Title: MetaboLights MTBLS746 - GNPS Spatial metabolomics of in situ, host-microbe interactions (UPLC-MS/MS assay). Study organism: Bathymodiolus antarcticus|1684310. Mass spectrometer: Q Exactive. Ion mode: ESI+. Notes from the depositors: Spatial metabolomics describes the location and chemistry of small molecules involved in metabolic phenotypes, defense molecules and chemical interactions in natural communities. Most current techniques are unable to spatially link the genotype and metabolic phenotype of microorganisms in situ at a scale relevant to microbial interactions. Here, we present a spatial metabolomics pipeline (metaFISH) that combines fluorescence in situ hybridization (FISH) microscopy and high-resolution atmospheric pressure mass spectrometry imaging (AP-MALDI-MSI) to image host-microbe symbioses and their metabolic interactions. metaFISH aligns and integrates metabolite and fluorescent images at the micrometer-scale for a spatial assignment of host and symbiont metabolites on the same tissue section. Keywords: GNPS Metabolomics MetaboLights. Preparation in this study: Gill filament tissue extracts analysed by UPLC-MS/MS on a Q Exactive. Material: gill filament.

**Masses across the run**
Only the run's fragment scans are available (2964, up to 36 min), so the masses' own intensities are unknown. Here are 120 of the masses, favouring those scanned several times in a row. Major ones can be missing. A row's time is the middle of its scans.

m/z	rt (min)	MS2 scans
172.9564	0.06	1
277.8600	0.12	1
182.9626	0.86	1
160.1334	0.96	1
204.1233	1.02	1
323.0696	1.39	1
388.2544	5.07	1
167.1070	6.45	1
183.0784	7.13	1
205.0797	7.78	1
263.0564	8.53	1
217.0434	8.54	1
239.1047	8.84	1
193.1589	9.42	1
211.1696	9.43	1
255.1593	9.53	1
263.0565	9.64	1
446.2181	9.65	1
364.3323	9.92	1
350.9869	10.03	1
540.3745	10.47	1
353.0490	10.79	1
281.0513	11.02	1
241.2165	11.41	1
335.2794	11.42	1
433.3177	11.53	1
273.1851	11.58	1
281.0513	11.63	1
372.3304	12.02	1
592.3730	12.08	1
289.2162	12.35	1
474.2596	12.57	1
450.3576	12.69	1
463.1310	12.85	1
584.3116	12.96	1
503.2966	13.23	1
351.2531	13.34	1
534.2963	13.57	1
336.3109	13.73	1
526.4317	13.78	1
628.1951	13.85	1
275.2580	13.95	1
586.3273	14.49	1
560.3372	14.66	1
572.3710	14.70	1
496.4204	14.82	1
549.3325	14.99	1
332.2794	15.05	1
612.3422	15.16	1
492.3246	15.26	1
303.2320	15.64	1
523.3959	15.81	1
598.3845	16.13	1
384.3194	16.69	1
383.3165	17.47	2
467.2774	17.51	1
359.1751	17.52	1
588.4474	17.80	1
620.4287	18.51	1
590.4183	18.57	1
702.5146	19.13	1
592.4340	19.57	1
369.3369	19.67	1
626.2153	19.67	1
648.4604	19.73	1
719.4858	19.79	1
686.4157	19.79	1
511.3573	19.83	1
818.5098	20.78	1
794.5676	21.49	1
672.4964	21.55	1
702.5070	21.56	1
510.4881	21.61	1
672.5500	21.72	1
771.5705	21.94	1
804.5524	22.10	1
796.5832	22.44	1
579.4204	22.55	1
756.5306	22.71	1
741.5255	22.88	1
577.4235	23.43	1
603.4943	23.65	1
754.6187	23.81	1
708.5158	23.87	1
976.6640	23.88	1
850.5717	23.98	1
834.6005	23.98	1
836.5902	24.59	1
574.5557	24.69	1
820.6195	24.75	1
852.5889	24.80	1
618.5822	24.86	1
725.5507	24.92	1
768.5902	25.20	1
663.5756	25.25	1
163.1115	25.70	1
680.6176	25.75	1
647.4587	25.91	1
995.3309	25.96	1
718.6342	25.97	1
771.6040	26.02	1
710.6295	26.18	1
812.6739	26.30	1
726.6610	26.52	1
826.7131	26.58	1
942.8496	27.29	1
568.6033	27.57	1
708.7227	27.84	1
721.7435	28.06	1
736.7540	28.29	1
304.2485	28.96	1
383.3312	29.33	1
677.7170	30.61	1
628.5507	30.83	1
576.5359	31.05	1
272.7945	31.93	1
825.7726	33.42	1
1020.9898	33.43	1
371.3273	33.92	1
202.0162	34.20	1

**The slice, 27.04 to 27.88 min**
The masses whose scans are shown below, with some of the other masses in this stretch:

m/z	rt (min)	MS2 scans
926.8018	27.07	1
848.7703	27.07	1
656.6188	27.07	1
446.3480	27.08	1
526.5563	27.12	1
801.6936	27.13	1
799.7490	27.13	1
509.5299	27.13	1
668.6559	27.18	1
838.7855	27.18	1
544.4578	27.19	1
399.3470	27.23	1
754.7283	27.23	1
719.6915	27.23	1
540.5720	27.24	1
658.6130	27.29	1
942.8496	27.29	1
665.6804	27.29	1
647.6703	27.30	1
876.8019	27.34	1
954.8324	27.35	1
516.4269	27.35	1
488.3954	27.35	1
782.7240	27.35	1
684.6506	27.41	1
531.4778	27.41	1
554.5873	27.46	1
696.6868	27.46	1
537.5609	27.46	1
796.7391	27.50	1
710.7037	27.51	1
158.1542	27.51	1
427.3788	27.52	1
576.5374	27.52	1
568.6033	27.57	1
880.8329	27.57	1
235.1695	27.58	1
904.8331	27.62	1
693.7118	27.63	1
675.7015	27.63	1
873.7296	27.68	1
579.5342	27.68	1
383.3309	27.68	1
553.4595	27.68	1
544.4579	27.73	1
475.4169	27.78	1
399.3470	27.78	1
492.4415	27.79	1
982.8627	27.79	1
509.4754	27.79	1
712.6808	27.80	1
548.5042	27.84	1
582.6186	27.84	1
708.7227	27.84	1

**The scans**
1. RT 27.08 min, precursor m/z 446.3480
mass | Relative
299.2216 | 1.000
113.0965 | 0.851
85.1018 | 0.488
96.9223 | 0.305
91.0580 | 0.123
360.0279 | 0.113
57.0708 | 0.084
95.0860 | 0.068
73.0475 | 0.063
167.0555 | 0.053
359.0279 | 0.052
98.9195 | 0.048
Tentatively Triheptanoin, CCCCCCC(=O)OCC(COC(=O)CCCCCC)OC(=O)CCCCCC (C24H44O6, [M+NH4]+).

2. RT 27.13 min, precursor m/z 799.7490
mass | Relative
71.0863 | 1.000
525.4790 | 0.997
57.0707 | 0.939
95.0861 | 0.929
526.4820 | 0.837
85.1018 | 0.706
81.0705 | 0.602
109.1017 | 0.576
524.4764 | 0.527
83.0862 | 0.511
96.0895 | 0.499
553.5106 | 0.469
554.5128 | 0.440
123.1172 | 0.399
Tentative composition C48H99N2O6+. This ion alone may not settle the call. Estimated probability 0.79.
Peak formulas, by exact mass:
- m/z 123.1172 C9H15+
- m/z 109.1017 C8H13+
- m/z 95.0861 C7H11+
- m/z 85.1018 C6H13+
- m/z 83.0862 C6H11+
- m/z 81.0705 C6H9+
- m/z 71.0863 C5H11+
- m/z 57.0707 C4H9+

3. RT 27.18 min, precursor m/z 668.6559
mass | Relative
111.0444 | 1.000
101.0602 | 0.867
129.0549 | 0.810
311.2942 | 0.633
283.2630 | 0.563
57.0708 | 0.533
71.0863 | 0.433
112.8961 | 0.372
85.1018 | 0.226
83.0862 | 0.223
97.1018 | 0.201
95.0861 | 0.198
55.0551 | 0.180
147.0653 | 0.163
Ion C42H86NO4+, likely [M+NH4]+ of C42H82O4; structure open. Estimated probability 0.74.
Chance of each structure for C42H82O4 [M+NH4]+:
- bis(2-pentyltridecyl) hexanedioate, CCCCCCCCCCCC(CCCCC)COC(=O)CCCCC(=O)OCC(CCCCC)CCCCCCCCCCC (21%)
- bis(16-methylheptadecyl) hexanedioate, CC(C)CCCCCCCCCCCCCCCOC(=O)CCCCC(=O)OCCCCCCCCCCCCCCCC(C)C (6%)
- bis(2-heptylundecyl) hexanedioate, CCCCCCCCCC(CCCCCCC)COC(=O)CCCCC(=O)OCC(CCCCCCC)CCCCCCCCC (5%)
- bis(2-octyldecyl) hexanedioate, CCCCCCCCC(CCCCCCCC)COC(=O)CCCCC(=O)OCC(CCCCCCCC)CCCCCCCC (4%)
- dioctadecyl hexanedioate, CCCCCCCCCCCCCCCCCCOC(=O)CCCCC(=O)OCCCCCCCCCCCCCCCCCC (4%)
- none of these (60%)
Peak formulas, by exact mass:
- m/z 147.0653 C6H11O4+
- m/z 129.0549 C6H9O3+
- m/z 111.0444 C6H7O2+
- m/z 101.0602 C5H9O2+
- m/z 97.1018 C7H13+
- m/z 95.0861 C7H11+
- m/z 85.1018 C6H13+
- m/z 83.0862 C6H11+
- m/z 71.0863 C5H11+
- m/z 57.0708 C4H9+
- m/z 55.0551 C4H7+

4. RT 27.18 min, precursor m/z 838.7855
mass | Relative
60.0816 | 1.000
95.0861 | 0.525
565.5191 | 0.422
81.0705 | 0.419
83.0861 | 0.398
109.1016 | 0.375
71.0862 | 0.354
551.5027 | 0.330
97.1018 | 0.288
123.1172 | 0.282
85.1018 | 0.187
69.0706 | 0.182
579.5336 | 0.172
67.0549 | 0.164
The ion is C52H104NO6+. Estimated probability 0.98. Class: Glycerolipids.
Peak formulas, by exact mass:
- m/z 123.1172 C9H15+
- m/z 109.1016 C8H13+
- m/z 97.1018 C7H13+
- m/z 95.0861 C7H11+
- m/z 85.1018 C6H13+
- m/z 83.0861 C6H11+
- m/z 81.0705 C6H9+
- m/z 71.0862 C5H11+
- m/z 69.0706 C5H9+
- m/z 67.0549 C5H7+

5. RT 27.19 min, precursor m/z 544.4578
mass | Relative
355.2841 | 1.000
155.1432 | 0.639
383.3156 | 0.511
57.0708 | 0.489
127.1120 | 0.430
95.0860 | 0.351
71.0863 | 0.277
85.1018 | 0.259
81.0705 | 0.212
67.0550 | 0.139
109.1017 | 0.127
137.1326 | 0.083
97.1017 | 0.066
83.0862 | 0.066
The ion is C31H62NO6+. Estimated probability 1.00. Class: Glycerolipids.
Peak formulas, by exact mass:
- m/z 155.1432 C10H19O+
- m/z 137.1326 C10H17+
- m/z 127.1120 C8H15O+
- m/z 109.1017 C8H13+
- m/z 97.1017 C7H13+
- m/z 95.0860 C7H11+
- m/z 85.1018 C6H13+
- m/z 83.0862 C6H11+
- m/z 81.0705 C6H9+
- m/z 71.0863 C5H11+
- m/z 67.0550 C5H7+
- m/z 57.0708 C4H9+

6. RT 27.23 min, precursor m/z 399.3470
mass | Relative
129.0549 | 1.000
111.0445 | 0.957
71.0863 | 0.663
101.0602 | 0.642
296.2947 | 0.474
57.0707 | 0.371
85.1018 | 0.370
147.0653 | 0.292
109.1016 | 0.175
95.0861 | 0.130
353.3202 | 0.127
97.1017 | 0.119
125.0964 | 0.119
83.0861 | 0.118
Ion C24H47O4+, likely [M+H]+ of C24H46O4; structure open. Estimated probability 0.96. Class: Fatty Acyls.
Chance of each structure for C24H46O4 [M+H]+:
- bis(7-methyloctyl) hexanedioate, CC(C)CCCCCCOC(=O)CCCCC(=O)OCCCCCCC(C)C (16%)
- dinonyl hexanedioate, CCCCCCCCCOC(=O)CCCCC(=O)OCCCCCCCCC (3%)
- none of these (81%)
Peak formulas, by exact mass:
- m/z 147.0653 C6H11O4+
- m/z 129.0549 C6H9O3+
- m/z 125.0964 C8H13O+
- m/z 111.0445 C6H7O2+
- m/z 109.1016 C8H13+
- m/z 101.0602 C5H9O2+
- m/z 97.1017 C7H13+
- m/z 95.0861 C7H11+
- m/z 85.1018 C6H13+
- m/z 83.0861 C6H11+
- m/z 71.0863 C5H11+
- m/z 57.0707 C4H9+

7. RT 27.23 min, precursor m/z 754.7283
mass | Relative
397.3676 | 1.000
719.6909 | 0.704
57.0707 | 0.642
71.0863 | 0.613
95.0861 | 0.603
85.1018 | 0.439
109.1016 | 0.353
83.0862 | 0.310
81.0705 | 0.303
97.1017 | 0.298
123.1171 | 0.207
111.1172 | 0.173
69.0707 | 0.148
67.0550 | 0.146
[M+NH4]+ of DG 22:0_22:0, C47H92O5 (rule-based lipid annotation).
Peak formulas, by exact mass:
- m/z 123.1171 C9H15+
- m/z 111.1172 C8H15+
- m/z 109.1016 C8H13+
- m/z 97.1017 C7H13+
- m/z 95.0861 C7H11+
- m/z 85.1018 C6H13+
- m/z 83.0862 C6H11+
- m/z 81.0705 C6H9+
- m/z 71.0863 C5H11+
- m/z 69.0707 C5H9+
- m/z 67.0550 C5H7+
- m/z 57.0707 C4H9+

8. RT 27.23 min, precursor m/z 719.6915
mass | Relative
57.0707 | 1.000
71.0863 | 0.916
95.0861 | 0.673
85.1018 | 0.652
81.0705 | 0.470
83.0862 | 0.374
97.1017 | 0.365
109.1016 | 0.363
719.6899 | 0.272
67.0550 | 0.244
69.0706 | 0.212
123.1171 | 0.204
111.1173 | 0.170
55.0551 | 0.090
Appears at about the same time as scan 7, and the two masses fit one molecule, C47H92O5, as [M+NH4]+ there and [M+H-H2O]+ here. So this ion is probably C47H91O4+.
Peak formulas, by exact mass:
- m/z 719.6899 C47H91O4+ (precursor)
- m/z 123.1171 C9H15+
- m/z 111.1173 C8H15+
- m/z 109.1016 C8H13+
- m/z 97.1017 C7H13+
- m/z 95.0861 C7H11+
- m/z 85.1018 C6H13+
- m/z 83.0862 C6H11+
- m/z 81.0705 C6H9+
- m/z 71.0863 C5H11+
- m/z 69.0706 C5H9+
- m/z 67.0550 C5H7+
- m/z 57.0707 C4H9+
- m/z 55.0551 C4H7+

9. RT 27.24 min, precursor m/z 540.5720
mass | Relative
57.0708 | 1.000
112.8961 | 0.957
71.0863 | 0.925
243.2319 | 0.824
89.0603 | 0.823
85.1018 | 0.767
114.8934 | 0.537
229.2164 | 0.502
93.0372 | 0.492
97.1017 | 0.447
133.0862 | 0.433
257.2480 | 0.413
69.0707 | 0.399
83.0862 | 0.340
Tentative composition C35H74NO2+. Estimated probability 0.57.
Peak formulas, by exact mass:
- m/z 257.2480 C16H33O2+
- m/z 243.2319 C15H31O2+
- m/z 229.2164 C14H29O2+
- m/z 97.1017 C7H13+
- m/z 85.1018 C6H13+
- m/z 83.0862 C6H11+
- m/z 71.0863 C5H11+
- m/z 69.0707 C5H9+
- m/z 57.0708 C4H9+

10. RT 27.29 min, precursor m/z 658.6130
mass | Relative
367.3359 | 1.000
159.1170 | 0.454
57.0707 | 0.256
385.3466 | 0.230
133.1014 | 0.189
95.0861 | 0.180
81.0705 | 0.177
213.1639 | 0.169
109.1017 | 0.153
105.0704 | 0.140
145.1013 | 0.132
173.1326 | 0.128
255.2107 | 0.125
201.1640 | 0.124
The ion is C43H80NO3+. Estimated probability 0.98. Class: Steroids and steroid derivatives.
Peak formulas, by exact mass:
- m/z 385.3466 C27H45O+
- m/z 255.2107 C19H27+
- m/z 213.1639 C16H21+
- m/z 201.1640 C15H21+
- m/z 173.1326 C13H17+
- m/z 159.1170 C12H15+
- m/z 145.1013 C11H13+
- m/z 133.1014 C10H13+
- m/z 109.1017 C8H13+
- m/z 105.0704 C8H9+
- m/z 95.0861 C7H11+
- m/z 81.0705 C6H9+
- m/z 57.0707 C4H9+

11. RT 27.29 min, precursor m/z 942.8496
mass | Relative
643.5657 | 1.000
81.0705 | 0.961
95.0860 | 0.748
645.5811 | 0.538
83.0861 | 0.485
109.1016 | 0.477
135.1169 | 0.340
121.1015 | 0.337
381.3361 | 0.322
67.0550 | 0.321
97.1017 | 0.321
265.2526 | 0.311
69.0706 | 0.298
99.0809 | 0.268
Tentative composition C60H112NO6+. Estimated probability 0.81.
Peak formulas, by exact mass:
- m/z 135.1169 C10H15+
- m/z 121.1015 C9H13+
- m/z 109.1016 C8H13+
- m/z 99.0809 C6H11O+
- m/z 97.1017 C7H13+
- m/z 95.0860 C7H11+
- m/z 83.0861 C6H11+
- m/z 81.0705 C6H9+
- m/z 69.0706 C5H9+
- m/z 67.0550 C5H7+

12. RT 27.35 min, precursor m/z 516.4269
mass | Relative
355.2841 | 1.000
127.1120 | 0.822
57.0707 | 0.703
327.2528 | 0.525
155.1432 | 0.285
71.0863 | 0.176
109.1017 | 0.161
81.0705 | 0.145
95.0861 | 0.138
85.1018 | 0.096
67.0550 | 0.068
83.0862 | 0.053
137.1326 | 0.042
The ion is C29H58NO6+. Estimated probability 1.00. Class: Glycerolipids.
Peak formulas, by exact mass:
- m/z 155.1432 C10H19O+
- m/z 137.1326 C10H17+
- m/z 127.1120 C8H15O+
- m/z 109.1017 C8H13+
- m/z 95.0861 C7H11+
- m/z 85.1018 C6H13+
- m/z 83.0862 C6H11+
- m/z 81.0705 C6H9+
- m/z 71.0863 C5H11+
- m/z 67.0550 C5H7+
- m/z 57.0707 C4H9+

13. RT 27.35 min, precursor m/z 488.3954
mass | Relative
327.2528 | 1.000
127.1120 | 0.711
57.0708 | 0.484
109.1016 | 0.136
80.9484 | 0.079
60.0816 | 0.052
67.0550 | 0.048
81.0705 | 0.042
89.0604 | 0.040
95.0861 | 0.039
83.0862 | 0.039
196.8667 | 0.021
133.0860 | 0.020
Tentative composition C27H54NO6+.
Peak formulas, by exact mass:
- m/z 127.1120 C8H15O+
- m/z 109.1016 C8H13+
- m/z 81.0705 C6H9+
- m/z 67.0550 C5H7+
- m/z 57.0708 C4H9+

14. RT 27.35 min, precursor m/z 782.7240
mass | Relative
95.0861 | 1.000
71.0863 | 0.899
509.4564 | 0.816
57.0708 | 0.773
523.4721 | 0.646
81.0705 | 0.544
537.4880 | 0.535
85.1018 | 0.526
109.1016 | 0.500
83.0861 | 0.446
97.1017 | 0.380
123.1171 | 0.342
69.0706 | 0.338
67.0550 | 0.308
[M+NH4]+ of TG 45:0, C48H92O6 (rule-based lipid annotation).
Peak formulas, by exact mass:
- m/z 537.4880 C34H65O4+
- m/z 123.1171 C9H15+
- m/z 109.1016 C8H13+
- m/z 97.1017 C7H13+
- m/z 95.0861 C7H11+
- m/z 85.1018 C6H13+
- m/z 83.0861 C6H11+
- m/z 81.0705 C6H9+
- m/z 71.0863 C5H11+
- m/z 69.0706 C5H9+
- m/z 67.0550 C5H7+
- m/z 57.0708 C4H9+

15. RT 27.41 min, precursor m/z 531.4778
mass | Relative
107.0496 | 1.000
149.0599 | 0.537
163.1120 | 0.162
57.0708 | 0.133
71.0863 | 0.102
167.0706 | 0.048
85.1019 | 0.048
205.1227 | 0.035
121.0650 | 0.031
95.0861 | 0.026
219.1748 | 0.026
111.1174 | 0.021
[M+H]+ of C35H62O3; probably Irganox 1076, CCCCCCCCCCCCCCCCCCOC(=O)CCc1cc(C(C)(C)C)c(O)c(C(C)(C)C)c1 or a near isomer. Estimated probability 0.77.
Peak formulas, by exact mass:
- m/z 167.0706 C9H11O3+
- m/z 163.1120 C11H15O+
- m/z 149.0599 C9H9O2+
- m/z 107.0496 C7H7O+
- m/z 85.1019 C6H13+
- m/z 71.0863 C5H11+
- m/z 57.0708 C4H9+

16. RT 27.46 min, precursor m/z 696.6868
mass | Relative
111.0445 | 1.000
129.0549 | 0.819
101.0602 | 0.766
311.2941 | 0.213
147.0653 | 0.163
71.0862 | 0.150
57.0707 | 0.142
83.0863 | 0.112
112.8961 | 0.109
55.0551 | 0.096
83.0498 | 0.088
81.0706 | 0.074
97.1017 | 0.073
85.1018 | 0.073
Ion C44H90NO4+, likely [M+NH4]+ of C44H86O4; structure open. Estimated probability 0.76.
Chance of each structure for C44H86O4 [M+NH4]+:
- dinonadecyl hexanedioate, CCCCCCCCCCCCCCCCCCCOC(=O)CCCCC(=O)OCCCCCCCCCCCCCCCCCCC (10%)
- 6-(2-hexadecyldocosoxy)-6-oxohexanoic acid, CCCCCCCCCCCCCCCCCCCCC(CCCCCCCCCCCCCCCC)COC(=O)CCCCC(=O)O (4%)
- none of these (86%)
Peak formulas, by exact mass:
- m/z 147.0653 C6H11O4+
- m/z 129.0549 C6H9O3+
- m/z 111.0445 C6H7O2+
- m/z 101.0602 C5H9O2+
- m/z 97.1017 C7H13+
- m/z 85.1018 C6H13+
- m/z 83.0863 C6H11+
- m/z 83.0498 C5H7O+
- m/z 81.0706 C6H9+
- m/z 71.0862 C5H11+
- m/z 57.0707 C4H9+
- m/z 55.0551 C4H7+

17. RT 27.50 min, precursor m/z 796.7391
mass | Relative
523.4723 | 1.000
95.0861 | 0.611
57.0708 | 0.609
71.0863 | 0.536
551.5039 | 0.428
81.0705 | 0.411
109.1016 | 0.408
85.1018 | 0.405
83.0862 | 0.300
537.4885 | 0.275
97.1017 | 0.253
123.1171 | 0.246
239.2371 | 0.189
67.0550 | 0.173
[M+NH4]+ of TG 46:0, C49H94O6 (rule-based lipid annotation).
Peak formulas, by exact mass:
- m/z 551.5039 C35H67O4+
- m/z 537.4885 C34H65O4+
- m/z 523.4723 C33H63O4+
- m/z 239.2371 C16H31O+
- m/z 123.1171 C9H15+
- m/z 109.1016 C8H13+
- m/z 97.1017 C7H13+
- m/z 95.0861 C7H11+
- m/z 85.1018 C6H13+
- m/z 83.0862 C6H11+
- m/z 81.0705 C6H9+
- m/z 71.0863 C5H11+
- m/z 67.0550 C5H7+
- m/z 57.0708 C4H9+

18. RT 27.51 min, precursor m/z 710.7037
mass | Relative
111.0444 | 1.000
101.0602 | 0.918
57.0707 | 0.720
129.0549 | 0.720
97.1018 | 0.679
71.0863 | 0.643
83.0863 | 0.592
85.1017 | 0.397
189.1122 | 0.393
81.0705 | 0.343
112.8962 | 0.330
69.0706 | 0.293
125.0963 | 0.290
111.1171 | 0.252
By mass alone: 129.0549 C6H9O3+, 125.0963 C8H13O+, 111.1171 C8H15+, 111.0444 C6H7O2+, 101.0602 C5H9O2+, 97.1018 C7H13+, 85.1017 C6H13+, 83.0863 C6H11+, 81.0705 C6H9+, 71.0863 C5H11+, 69.0706 C5H9+. No confident formula. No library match.

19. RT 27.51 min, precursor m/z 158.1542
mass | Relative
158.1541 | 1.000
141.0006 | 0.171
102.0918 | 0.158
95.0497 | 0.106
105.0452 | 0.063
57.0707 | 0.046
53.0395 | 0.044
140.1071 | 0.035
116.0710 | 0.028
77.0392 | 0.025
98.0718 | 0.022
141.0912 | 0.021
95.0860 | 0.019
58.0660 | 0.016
Ion C9H20NO+, likely [M+H]+ of C9H19NO; structure open.

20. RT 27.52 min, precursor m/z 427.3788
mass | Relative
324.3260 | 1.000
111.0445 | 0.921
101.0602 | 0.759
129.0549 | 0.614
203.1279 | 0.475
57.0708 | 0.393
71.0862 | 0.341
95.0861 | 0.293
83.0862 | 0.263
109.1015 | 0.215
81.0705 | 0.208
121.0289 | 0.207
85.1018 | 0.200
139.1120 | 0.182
Ion C26H51O4+, likely [M+H]+ of C26H50O4; structure open. Estimated probability 0.97. Class: Fatty Acyls.
Chance of each structure for C26H50O4 [M+H]+:
- bis(8-methylnonyl) hexanedioate, CC(C)CCCCCCCOC(=O)CCCCC(=O)OCCCCCCCC(C)C (6%)
- 1-O-hexadecyl 6-O-(2-methylpropyl) hexanedioate, CCCCCCCCCCCCCCCCOC(=O)CCCCC(=O)OCC(C)C (4%)
- none of these (90%)
Peak formulas, by exact mass:
- m/z 203.1279 C10H19O4+
- m/z 139.1120 C9H15O+
- m/z 129.0549 C6H9O3+
- m/z 111.0445 C6H7O2+
- m/z 109.1015 C8H13+
- m/z 101.0602 C5H9O2+
- m/z 95.0861 C7H11+
- m/z 85.1018 C6H13+
- m/z 83.0862 C6H11+
- m/z 81.0705 C6H9+
- m/z 71.0862 C5H11+
- m/z 57.0708 C4H9+

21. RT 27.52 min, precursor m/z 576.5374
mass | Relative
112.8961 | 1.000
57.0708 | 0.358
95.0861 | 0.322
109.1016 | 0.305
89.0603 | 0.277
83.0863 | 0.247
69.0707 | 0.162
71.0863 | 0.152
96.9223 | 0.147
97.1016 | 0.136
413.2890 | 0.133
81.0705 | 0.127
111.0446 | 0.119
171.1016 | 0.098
By mass alone: 111.0446 C6H7O2+, 109.1016 C8H13+, 97.1016 C7H13+, 95.0861 C7H11+, 89.0603 C4H9O2+, 83.0863 C6H11+, 81.0705 C6H9+, 71.0863 C5H11+, 69.0707 C5H9+. No confident formula. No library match.

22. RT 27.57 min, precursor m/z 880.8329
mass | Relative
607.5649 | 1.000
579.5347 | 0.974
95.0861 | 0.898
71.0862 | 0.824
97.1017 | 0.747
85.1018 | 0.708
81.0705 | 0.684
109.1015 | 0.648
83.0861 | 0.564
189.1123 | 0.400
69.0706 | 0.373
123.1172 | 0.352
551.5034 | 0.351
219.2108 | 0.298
Lipid: TG 52:0 (C55H106O6, [M+NH4]+). Sum composition; the individual chains are not resolved.
Peak formulas, by exact mass:
- m/z 219.2108 C16H27+
- m/z 189.1123 C9H17O4+
- m/z 123.1172 C9H15+
- m/z 109.1015 C8H13+
- m/z 97.1017 C7H13+
- m/z 95.0861 C7H11+
- m/z 85.1018 C6H13+
- m/z 83.0861 C6H11+
- m/z 81.0705 C6H9+
- m/z 71.0862 C5H11+
- m/z 69.0706 C5H9+

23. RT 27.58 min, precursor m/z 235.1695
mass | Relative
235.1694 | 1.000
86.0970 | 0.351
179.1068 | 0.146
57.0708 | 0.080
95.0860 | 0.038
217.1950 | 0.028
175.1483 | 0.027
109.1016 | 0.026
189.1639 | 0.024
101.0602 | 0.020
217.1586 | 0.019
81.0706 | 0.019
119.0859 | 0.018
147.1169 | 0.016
Neutral losses: C4H8 to 179.1068. By mass alone: 119.0859 C9H11+, 109.1016 C8H13+, 101.0602 C5H9O2+, 95.0860 C7H11+, 86.0970 C5H12N+, 81.0706 C6H9+. No confident formula. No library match.

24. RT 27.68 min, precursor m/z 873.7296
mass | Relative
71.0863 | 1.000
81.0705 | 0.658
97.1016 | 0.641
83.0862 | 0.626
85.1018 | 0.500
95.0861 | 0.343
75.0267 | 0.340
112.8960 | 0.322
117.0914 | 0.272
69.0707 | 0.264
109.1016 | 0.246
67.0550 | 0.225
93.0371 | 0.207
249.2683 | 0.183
By mass alone: 117.0914 C6H13O2+, 109.1016 C8H13+, 97.1016 C7H13+, 95.0861 C7H11+, 85.1018 C6H13+, 83.0862 C6H11+, 81.0705 C6H9+, 71.0863 C5H11+, 69.0707 C5H9+, 67.0550 C5H7+. No confident formula. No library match.

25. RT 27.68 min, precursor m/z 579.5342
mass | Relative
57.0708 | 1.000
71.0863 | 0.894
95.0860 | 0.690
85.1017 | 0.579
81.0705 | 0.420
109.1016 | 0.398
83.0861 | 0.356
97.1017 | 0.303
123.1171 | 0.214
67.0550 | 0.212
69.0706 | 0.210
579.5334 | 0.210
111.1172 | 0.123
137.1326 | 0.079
Ion C37H71O4+, likely [M+H-H2O]+ of C37H72O5; structure open. Estimated probability 0.86.
Peak formulas, by exact mass:
- m/z 579.5334 C37H71O4+ (precursor)
- m/z 137.1326 C10H17+
- m/z 123.1171 C9H15+
- m/z 111.1172 C8H15+
- m/z 109.1016 C8H13+
- m/z 97.1017 C7H13+
- m/z 95.0860 C7H11+
- m/z 85.1017 C6H13+
- m/z 83.0861 C6H11+
- m/z 81.0705 C6H9+
- m/z 71.0863 C5H11+
- m/z 69.0706 C5H9+
- m/z 67.0550 C5H7+
- m/z 57.0708 C4H9+

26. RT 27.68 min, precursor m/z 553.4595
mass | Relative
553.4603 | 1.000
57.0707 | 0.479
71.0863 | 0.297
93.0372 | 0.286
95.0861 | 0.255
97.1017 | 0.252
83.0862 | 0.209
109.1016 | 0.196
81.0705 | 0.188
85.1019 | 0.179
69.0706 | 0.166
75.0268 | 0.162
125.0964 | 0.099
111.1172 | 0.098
By mass alone: 125.0964 C8H13O+, 111.1172 C8H15+, 109.1016 C8H13+, 97.1017 C7H13+, 95.0861 C7H11+, 85.1019 C6H13+, 83.0862 C6H11+, 81.0705 C6H9+, 71.0863 C5H11+, 69.0706 C5H9+. No confident formula. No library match.

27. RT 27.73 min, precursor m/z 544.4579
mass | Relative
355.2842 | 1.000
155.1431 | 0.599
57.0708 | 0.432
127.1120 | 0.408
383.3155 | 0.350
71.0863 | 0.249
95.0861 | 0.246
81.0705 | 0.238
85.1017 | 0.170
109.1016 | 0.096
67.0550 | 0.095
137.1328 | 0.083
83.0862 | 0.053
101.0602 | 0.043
The ion is C31H62NO6+. Estimated probability 1.00. Class: Glycerolipids.
Peak formulas, by exact mass:
- m/z 155.1431 C10H19O+
- m/z 137.1328 C10H17+
- m/z 127.1120 C8H15O+
- m/z 109.1016 C8H13+
- m/z 101.0602 C5H9O2+
- m/z 95.0861 C7H11+
- m/z 85.1017 C6H13+
- m/z 83.0862 C6H11+
- m/z 81.0705 C6H9+
- m/z 71.0863 C5H11+
- m/z 67.0550 C5H7+
- m/z 57.0708 C4H9+

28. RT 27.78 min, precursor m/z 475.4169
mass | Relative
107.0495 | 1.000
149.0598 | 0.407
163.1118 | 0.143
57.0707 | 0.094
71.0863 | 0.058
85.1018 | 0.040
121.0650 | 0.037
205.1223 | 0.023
[M+H]+ of C31H54O3; probably octadecyl 3-(3-tert-butyl-4-hydroxyphenyl)propanoate, CCCCCCCCCCCCCCCCCCOC(=O)CCc1ccc(O)c(C(C)(C)C)c1 or a near isomer. Estimated probability 0.71. Class: Fatty Acyls.
Peak formulas, by exact mass:
- m/z 163.1118 C11H15O+
- m/z 149.0598 C9H9O2+
- m/z 107.0495 C7H7O+
- m/z 71.0863 C5H11+
- m/z 57.0707 C4H9+

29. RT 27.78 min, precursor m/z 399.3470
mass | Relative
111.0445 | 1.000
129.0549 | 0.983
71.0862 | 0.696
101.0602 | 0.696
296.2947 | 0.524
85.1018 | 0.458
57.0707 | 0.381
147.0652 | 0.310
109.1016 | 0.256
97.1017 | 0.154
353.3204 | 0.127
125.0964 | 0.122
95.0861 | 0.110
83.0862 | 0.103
Ion C24H47O4+, likely [M+H]+ of C24H46O4; structure open. Estimated probability 0.96.
Chance of each structure for C24H46O4 [M+H]+:
- bis(7-methyloctyl) hexanedioate, CC(C)CCCCCCOC(=O)CCCCC(=O)OCCCCCCC(C)C (16%)
- dinonyl hexanedioate, CCCCCCCCCOC(=O)CCCCC(=O)OCCCCCCCCC (3%)
- none of these (81%)
Peak formulas, by exact mass:
- m/z 147.0652 C6H11O4+
- m/z 129.0549 C6H9O3+
- m/z 125.0964 C8H13O+
- m/z 111.0445 C6H7O2+
- m/z 109.1016 C8H13+
- m/z 101.0602 C5H9O2+
- m/z 97.1017 C7H13+
- m/z 95.0861 C7H11+
- m/z 85.1018 C6H13+
- m/z 83.0862 C6H11+
- m/z 71.0862 C5H11+
- m/z 57.0707 C4H9+

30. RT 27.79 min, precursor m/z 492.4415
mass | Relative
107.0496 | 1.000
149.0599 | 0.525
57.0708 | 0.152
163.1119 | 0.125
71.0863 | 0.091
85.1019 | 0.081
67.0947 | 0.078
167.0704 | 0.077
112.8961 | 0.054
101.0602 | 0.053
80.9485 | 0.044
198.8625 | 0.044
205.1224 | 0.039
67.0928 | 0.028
Tentatively octadecyl 3-(3-tert-butyl-4-hydroxyphenyl)propanoate, CCCCCCCCCCCCCCCCCCOC(=O)CCc1ccc(O)c(C(C)(C)C)c1 or a related isomer (C31H54O3, [M+NH4]+). Estimated probability 0.67. Class: Fatty Acyls.
Peak formulas, by exact mass:
- m/z 167.0704 C9H11O3+
- m/z 163.1119 C11H15O+
- m/z 149.0599 C9H9O2+
- m/z 107.0496 C7H7O+
- m/z 101.0602 C5H9O2+
- m/z 85.1019 C6H13+
- m/z 71.0863 C5H11+
- m/z 57.0708 C4H9+

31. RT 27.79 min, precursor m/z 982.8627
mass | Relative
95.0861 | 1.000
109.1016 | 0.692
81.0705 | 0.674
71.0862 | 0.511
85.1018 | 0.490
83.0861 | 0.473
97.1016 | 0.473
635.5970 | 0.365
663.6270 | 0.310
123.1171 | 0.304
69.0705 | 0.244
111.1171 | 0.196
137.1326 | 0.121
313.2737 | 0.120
By mass alone: 137.1326 C10H17+, 123.1171 C9H15+, 111.1171 C8H15+, 109.1016 C8H13+, 97.1016 C7H13+, 95.0861 C7H11+, 85.1018 C6H13+, 83.0861 C6H11+, 81.0705 C6H9+, 71.0862 C5H11+, 69.0705 C5H9+. No confident formula. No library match.

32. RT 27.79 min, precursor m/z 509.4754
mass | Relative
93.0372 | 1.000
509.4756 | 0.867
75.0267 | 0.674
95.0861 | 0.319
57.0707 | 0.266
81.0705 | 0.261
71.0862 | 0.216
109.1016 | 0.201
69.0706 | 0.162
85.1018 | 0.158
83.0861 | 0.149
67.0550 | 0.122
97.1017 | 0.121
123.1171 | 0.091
Tentative formulas, best first: C33H65OS+, score 0.77. If right, neutral C33H64OS, [M+H]+. If C33H65OS+: fragments: 123.1171 C9H15+, 109.1016 C8H13+, 97.1017 C7H13+, 95.0861 C7H11+, 93.0372 C3H9OS+, 85.1018 C6H13+, 83.0861 C6H11+, 81.0705 C6H9+, 75.0267 C3H7S+, 71.0862 C5H11+, 69.0706 C5H9+, 67.0550 C5H7+, 57.0707 C4H9+. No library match.

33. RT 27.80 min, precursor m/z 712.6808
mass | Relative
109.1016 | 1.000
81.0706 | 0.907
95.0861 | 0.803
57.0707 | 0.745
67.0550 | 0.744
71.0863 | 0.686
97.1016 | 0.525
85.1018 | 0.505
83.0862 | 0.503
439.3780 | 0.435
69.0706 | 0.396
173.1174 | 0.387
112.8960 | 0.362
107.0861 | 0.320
Tentative composition C44H90NO5+.
Peak formulas, by exact mass:
- m/z 173.1174 C9H17O3+
- m/z 109.1016 C8H13+
- m/z 107.0861 C8H11+
- m/z 97.1016 C7H13+
- m/z 95.0861 C7H11+
- m/z 85.1018 C6H13+
- m/z 83.0862 C6H11+
- m/z 81.0706 C6H9+
- m/z 71.0863 C5H11+
- m/z 69.0706 C5H9+
- m/z 67.0550 C5H7+
- m/z 57.0707 C4H9+

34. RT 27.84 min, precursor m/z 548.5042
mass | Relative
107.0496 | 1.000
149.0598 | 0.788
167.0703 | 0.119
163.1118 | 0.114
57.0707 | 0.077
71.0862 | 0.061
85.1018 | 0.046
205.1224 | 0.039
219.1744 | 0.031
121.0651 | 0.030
[M+NH4]+ of C35H62O3; probably Irganox 1076, CCCCCCCCCCCCCCCCCCOC(=O)CCc1cc(C(C)(C)C)c(O)c(C(C)(C)C)c1 or a near isomer. Estimated probability 0.83. Class: Fatty Acyls.
Peak formulas, by exact mass:
- m/z 167.0703 C9H11O3+
- m/z 163.1118 C11H15O+
- m/z 149.0598 C9H9O2+
- m/z 107.0496 C7H7O+
- m/z 85.1018 C6H13+
- m/z 71.0862 C5H11+
- m/z 57.0707 C4H9+

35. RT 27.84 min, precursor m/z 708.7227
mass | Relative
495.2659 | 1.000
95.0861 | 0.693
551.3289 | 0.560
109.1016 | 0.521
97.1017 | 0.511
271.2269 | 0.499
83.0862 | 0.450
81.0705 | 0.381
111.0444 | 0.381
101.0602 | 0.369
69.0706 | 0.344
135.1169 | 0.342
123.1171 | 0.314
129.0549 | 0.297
By mass alone: 135.1169 C10H15+, 129.0549 C6H9O3+, 123.1171 C9H15+, 111.0444 C6H7O2+, 109.1016 C8H13+, 101.0602 C5H9O2+, 97.1017 C7H13+, 95.0861 C7H11+, 83.0862 C6H11+, 81.0705 C6H9+, 69.0706 C5H9+. No confident formula. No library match.

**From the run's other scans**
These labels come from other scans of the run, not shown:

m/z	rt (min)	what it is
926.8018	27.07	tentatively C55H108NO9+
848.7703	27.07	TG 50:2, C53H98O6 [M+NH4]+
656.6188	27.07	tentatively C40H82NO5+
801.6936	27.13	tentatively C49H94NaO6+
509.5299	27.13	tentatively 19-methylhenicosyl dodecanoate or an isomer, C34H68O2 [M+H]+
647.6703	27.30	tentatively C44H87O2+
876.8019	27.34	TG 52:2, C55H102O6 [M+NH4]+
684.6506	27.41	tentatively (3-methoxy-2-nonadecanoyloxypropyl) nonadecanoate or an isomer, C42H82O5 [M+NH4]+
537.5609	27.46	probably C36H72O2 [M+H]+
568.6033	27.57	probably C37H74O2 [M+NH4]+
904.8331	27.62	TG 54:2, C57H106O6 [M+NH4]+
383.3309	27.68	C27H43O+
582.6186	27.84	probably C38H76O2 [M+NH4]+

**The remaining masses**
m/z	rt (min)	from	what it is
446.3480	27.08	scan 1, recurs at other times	tentatively Triheptanoin, C24H44O6 [M+NH4]+, often an added standard (perhaps background, or a peak's tail)
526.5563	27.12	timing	probably [M+NH4]+ of the molecule that gives 509.5299 (tentatively 19-methylhenicosyl dodecanoate or an isomer)
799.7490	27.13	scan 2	tentatively C48H99N2O6+
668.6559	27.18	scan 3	probably C42H82O4 [M+NH4]+
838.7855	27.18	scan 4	C52H104NO6+
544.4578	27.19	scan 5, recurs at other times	C31H62NO6+ (perhaps background, or a peak's tail)
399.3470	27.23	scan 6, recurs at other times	probably C24H46O4 [M+H]+ (perhaps background, or a peak's tail)
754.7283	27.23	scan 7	DG 22:0_22:0, C47H92O5 [M+NH4]+
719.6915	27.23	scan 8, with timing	probably [M+H-H2O]+ of the molecule that gives 754.7283 (DG 22:0_22:0)
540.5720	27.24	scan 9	tentatively C35H74NO2+
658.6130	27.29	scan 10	C43H80NO3+
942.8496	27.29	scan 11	tentatively C60H112NO6+
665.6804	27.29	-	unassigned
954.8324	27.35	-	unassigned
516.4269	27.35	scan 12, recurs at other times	C29H58NO6+ (perhaps background, or a peak's tail)
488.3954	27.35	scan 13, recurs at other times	tentatively C27H54NO6+ (perhaps background, or a peak's tail)
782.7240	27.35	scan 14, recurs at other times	TG 45:0, C48H92O6 [M+NH4]+ (perhaps background, or a peak's tail)
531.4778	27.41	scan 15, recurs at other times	likely Irganox 1076 or an isomer, C35H62O3 [M+H]+, usually a lab contaminant (perhaps background, or a peak's tail)
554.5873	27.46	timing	probably [M+NH4]+ of the molecule that gives 537.5609 (C36H72O2)
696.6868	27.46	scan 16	probably C44H86O4 [M+NH4]+
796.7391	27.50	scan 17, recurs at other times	TG 46:0, C49H94O6 [M+NH4]+ (perhaps background, or a peak's tail)
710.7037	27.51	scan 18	unassigned
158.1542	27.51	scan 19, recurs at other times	probably C9H19NO [M+H]+ (perhaps background, or a peak's tail)
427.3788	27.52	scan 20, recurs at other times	probably C26H50O4 [M+H]+ (perhaps background, or a peak's tail)
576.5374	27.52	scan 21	unassigned
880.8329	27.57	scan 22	TG 52:0, C55H106O6 [M+NH4]+
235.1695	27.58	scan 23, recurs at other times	unassigned (perhaps background, or a peak's tail)
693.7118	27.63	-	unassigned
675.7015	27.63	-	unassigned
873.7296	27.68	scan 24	unassigned
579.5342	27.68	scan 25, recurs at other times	probably C37H72O5 [M+H-H2O]+ (perhaps background, or a peak's tail)
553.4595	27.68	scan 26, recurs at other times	unassigned (perhaps background, or a peak's tail)
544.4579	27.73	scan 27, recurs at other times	C31H62NO6+ (perhaps background, or a peak's tail)
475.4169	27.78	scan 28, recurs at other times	likely octadecyl 3-(3-tert-butyl-4-hydroxyphenyl)propanoate or an isomer, C31H54O3 [M+H]+, usually a lab contaminant (perhaps background, or a peak's tail)
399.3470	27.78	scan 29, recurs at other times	probably C24H46O4 [M+H]+ (perhaps background, or a peak's tail)
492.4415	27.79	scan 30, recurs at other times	tentatively octadecyl 3-(3-tert-butyl-4-hydroxyphenyl)propanoate or an isomer, C31H54O3 [M+NH4]+, usually a lab contaminant (perhaps background, or a peak's tail)
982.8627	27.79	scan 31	unassigned
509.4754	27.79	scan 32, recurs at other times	unassigned (perhaps background, or a peak's tail)
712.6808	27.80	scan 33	tentatively C44H90NO5+
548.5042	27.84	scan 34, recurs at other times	likely Irganox 1076 or an isomer, C35H62O3 [M+NH4]+, usually a lab contaminant (perhaps background, or a peak's tail)
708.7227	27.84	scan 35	unassigned

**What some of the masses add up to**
- At 27.13 min, 2 masses probably come from one molecule, tentatively 19-methylhenicosyl dodecanoate or an isomer (C34H68O2): 509.5299 [M+H]+ and 526.5563 [M+NH4]+.
- At 27.23 min, 2 masses probably come from one molecule, DG 22:0_22:0 (C47H92O5): 754.7283 [M+NH4]+ and 719.6915 [M+H-H2O]+.
- At 27.46 min, 2 masses probably come from one molecule, C36H72O2: 537.5609 [M+H]+ and 554.5873 [M+NH4]+.